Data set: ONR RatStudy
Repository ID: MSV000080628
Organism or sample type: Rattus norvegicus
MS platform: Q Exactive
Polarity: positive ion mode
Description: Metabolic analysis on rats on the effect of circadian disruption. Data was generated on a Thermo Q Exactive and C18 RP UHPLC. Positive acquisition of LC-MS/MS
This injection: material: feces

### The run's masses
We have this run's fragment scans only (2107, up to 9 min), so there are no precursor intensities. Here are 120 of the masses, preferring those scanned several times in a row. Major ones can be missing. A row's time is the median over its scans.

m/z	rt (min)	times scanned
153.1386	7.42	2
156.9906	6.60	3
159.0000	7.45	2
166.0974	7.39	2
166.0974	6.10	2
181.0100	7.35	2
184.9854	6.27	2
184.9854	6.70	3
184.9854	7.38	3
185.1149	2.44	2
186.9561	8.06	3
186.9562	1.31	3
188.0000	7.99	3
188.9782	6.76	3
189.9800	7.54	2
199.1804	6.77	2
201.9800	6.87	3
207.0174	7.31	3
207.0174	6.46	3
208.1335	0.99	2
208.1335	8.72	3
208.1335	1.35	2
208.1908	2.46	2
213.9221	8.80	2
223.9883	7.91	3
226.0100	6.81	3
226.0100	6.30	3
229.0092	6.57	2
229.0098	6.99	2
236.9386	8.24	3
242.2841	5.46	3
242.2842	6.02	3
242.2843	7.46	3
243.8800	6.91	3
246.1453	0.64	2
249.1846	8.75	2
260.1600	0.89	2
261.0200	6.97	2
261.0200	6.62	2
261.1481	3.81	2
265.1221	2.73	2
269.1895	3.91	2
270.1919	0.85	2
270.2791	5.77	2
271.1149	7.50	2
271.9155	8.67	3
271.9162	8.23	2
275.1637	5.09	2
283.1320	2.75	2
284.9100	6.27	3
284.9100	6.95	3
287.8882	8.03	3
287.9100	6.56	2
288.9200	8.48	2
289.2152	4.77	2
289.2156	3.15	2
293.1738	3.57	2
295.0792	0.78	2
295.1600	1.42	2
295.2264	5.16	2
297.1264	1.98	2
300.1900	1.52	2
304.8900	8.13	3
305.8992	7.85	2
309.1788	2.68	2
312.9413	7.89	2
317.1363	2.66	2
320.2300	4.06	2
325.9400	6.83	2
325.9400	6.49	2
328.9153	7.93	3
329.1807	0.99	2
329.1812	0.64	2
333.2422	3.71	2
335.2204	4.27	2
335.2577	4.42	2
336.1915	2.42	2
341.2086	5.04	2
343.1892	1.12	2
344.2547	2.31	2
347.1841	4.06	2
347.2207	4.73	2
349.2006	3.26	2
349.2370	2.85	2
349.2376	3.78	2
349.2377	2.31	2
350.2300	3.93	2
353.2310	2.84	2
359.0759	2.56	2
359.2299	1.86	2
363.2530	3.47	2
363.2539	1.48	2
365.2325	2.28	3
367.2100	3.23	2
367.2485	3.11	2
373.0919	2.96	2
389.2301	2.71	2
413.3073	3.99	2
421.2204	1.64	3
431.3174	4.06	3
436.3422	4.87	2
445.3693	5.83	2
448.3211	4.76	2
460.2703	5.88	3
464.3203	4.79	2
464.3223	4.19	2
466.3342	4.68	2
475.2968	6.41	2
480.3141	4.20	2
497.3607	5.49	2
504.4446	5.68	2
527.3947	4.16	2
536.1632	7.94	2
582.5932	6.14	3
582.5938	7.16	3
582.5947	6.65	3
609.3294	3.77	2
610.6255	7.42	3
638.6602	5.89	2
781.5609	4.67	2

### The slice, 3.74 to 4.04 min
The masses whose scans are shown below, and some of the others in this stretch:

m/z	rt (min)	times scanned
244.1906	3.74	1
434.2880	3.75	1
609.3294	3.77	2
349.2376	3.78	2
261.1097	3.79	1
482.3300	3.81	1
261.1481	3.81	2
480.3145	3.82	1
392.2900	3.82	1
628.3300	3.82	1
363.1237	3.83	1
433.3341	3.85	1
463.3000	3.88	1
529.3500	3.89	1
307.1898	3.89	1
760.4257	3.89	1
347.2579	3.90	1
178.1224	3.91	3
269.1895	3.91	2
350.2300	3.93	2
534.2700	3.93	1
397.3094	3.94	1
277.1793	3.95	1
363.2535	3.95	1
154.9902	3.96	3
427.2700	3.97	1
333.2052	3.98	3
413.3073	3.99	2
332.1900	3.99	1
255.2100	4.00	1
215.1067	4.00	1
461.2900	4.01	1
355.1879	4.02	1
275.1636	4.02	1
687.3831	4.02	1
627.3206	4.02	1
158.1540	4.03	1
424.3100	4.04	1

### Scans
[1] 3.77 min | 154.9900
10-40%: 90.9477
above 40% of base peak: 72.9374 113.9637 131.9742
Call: Likely inorganic or metal-containing ion.

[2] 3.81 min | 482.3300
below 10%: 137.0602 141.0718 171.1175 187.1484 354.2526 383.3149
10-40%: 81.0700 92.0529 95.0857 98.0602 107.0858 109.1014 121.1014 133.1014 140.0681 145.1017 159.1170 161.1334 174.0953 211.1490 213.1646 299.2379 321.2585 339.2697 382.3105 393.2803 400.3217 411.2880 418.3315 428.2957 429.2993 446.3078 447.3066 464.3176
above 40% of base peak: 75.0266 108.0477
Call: Precursor loses H2O to 464.3176, 2 H2O to 446.3078. C27H48NO4S+; most likely C27H47NO4S as [M+H]+. No structure assigned. Class: Steroids and steroid derivatives.
Chance of each structure for C27H47NO4S [M+H]+:
  CC(CCC(=O)NCCS(C)=O)C1CCC2C3C(O)CC4CC(O)CCC4(C)C3CCC12C (10%)
  CC(CCC(=O)NCCS(C)=O)C1CCC2C3CCC4CC(O)CCC4(C)C3CC(O)C12C (8%)
  CSCCNC(=O)CCC(C)C1CCC2C3C(O)CC4CC(O)CCC4(C)C3CC(O)C12C (5%)
  CSCCNC(=O)CCC(C)C1CCC2C3C(O)C(O)C4CC(O)CCC4(C)C3CCC12C (3%)
  CC(CCC(=O)NCCS(C)=O)C1CCC2C3CC(O)C4CC(O)CCC4(C)C3CCC12C (in silico) (3%)
  something else (71%)

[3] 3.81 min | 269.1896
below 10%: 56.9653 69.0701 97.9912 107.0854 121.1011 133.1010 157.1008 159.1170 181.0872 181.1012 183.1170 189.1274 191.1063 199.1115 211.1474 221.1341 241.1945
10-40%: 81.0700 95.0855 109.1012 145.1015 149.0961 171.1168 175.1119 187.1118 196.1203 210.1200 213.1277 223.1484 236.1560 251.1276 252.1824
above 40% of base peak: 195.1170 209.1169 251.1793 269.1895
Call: Precursor loses H2O to 251.1793, C2H6O to 223.1484, C4H8 to 213.1277. Ion formula probably C19H25O+.

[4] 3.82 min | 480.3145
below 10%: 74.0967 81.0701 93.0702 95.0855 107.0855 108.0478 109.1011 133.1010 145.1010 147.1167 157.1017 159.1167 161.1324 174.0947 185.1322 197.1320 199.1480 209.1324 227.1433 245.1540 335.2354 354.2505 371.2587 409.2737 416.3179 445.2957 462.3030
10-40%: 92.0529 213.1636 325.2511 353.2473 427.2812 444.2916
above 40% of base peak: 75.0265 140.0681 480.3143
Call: Precursor loses 2 H2O to 444.2916. Ion formula probably C27H46NO4S+.
Chance of each structure for C27H45NO4S [M+H]+:
  CSCCNC(=O)CCC(C)C1CCC2C3C(O)CC4CC(O)CCC4(C)C3CC(=O)C12C (in silico) (17%)
  something else (83%)

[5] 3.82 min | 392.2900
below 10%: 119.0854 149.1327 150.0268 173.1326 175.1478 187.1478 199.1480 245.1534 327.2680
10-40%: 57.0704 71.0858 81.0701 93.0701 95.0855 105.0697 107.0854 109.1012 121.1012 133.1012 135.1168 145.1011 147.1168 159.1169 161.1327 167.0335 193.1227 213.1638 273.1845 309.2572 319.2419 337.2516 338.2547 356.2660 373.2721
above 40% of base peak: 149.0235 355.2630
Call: Fragments with one fitting formula: 161.1327 C12H17+, 159.1169 C12H15+, 135.1168 C10H15+, 95.0855 C7H11+, 81.0701 C6H9+.

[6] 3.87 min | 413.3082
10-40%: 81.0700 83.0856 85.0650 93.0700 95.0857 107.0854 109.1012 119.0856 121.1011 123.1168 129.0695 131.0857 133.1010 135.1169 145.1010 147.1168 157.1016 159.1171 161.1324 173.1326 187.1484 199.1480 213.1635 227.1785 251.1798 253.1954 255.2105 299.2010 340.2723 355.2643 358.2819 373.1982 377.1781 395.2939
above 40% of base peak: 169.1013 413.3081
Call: Fragments with one fitting formula: 169.1013 C13H13+, 159.1171 C12H15+, 129.0695 C10H9+, 109.1012 C8H13+, 95.0857 C7H11+.

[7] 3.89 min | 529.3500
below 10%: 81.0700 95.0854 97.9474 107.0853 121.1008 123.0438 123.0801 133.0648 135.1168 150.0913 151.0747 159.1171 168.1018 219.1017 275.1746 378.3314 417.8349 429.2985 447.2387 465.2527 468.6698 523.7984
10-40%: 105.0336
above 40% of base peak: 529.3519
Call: Ion formula probably C32H49O6+. This scan alone may not settle the call.

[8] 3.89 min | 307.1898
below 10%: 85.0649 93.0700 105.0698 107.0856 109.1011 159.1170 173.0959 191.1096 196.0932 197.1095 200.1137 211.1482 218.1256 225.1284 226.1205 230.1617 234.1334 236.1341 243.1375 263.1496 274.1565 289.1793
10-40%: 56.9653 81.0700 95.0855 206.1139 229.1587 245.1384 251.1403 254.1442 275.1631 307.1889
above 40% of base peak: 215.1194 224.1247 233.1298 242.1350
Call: Precursor loses CH4O to 275.1631. The ion is C18H27O4+. This scan alone may not settle the call. Much of the strong signal is not assigned to this ion.

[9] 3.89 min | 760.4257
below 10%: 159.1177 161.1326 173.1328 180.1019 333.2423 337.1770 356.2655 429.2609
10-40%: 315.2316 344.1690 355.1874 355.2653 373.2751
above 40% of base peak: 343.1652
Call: Fragments with one fitting formula: 173.1328 C13H17+, 161.1326 C12H17+.

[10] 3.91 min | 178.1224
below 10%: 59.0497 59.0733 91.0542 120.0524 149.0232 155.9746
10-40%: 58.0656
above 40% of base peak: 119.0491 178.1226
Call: Precursor loses C3H9N to 119.0491. [M]+ of C11H16NO; best candidate, uncertain: trimethyl(phenacyl)azanium, C[N+](C)(C)CC(=O)c1ccccc1.
Chance of each structure for C11H16NO [M]+:
  trimethyl(phenacyl)azanium, C[N+](C)(C)CC(=O)c1ccccc1 (62%)
  something else (38%)

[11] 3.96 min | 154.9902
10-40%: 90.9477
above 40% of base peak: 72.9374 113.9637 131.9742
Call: Likely inorganic or metal-containing ion.

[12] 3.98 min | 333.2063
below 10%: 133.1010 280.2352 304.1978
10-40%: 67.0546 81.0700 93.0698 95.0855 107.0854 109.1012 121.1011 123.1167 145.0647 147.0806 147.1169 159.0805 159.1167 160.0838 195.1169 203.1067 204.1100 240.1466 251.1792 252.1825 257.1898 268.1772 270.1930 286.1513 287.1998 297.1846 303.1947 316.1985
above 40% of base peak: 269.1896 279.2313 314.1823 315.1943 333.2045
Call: Precursor loses H2O to 315.1943, CH2O to 303.1947, CH2O2 to 287.1998, CH2O2 + H2O to 269.1896. C20H29O4+; most likely C20H28O4 as [M+H]+. No structure assigned.

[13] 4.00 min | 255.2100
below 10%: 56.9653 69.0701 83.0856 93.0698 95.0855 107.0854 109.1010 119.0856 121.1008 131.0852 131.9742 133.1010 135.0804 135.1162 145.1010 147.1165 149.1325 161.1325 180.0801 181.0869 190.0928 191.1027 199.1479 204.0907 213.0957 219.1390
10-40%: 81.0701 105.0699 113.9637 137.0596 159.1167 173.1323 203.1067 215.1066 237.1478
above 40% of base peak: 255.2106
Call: Precursor loses C4H8 to 199.1479. Ion formula probably C19H27+.

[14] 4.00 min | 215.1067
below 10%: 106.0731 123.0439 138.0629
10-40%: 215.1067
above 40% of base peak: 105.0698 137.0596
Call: Precursor loses C6H6 to 137.0596. [M+H]+ of C14H14O2; a weak lead is Dihydropinosylvin, Oc1cc(O)cc(CCc2ccccc2)c1 or something close to it. Class: Stilbenes.

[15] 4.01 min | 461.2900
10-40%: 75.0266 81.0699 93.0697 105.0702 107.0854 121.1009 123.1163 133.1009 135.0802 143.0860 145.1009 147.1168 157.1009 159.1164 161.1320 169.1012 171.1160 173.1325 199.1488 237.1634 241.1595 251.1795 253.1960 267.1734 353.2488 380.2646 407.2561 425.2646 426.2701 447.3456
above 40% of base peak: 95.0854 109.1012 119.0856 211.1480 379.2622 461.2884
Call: Ion formula probably C27H41O6+.

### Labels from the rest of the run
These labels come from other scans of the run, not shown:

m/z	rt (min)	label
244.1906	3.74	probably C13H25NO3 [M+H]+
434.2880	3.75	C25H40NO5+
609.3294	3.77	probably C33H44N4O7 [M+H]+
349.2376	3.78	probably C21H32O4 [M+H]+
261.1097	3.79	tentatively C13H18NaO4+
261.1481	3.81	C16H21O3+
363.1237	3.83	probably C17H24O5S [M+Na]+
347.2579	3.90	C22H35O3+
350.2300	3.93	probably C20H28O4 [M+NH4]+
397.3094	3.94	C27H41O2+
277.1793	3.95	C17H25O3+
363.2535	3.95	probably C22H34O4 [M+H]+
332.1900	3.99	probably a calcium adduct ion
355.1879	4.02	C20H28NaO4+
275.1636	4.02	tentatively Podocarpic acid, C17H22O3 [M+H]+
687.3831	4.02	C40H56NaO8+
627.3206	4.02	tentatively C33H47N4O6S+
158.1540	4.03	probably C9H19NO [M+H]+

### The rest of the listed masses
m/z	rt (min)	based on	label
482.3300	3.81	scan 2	probably C27H47NO4S [M+H]+
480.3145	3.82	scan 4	tentatively C27H46NO4S+
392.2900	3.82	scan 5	not assigned
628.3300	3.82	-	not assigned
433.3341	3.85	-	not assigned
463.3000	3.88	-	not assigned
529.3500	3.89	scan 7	tentatively C32H49O6+
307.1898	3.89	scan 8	probably C18H27O4+ (the spectrum may be mixed)
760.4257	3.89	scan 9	not assigned
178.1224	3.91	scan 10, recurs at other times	tentatively trimethyl(phenacyl)azanium, C11H16NO [M]+ (perhaps background, or a peak's tail)
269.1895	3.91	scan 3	tentatively C19H25O+
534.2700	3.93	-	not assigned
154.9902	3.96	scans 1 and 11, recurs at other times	probably an inorganic or metal-containing ion (perhaps background, or a peak's tail)
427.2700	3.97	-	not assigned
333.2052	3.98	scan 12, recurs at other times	probably C20H28O4 [M+H]+ (perhaps background, or a peak's tail)
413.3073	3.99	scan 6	not assigned
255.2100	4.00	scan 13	tentatively C19H27+
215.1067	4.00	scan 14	tentatively Dihydropinosylvin or an isomer, C14H14O2 [M+H]+
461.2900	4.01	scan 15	tentatively C27H41O6+
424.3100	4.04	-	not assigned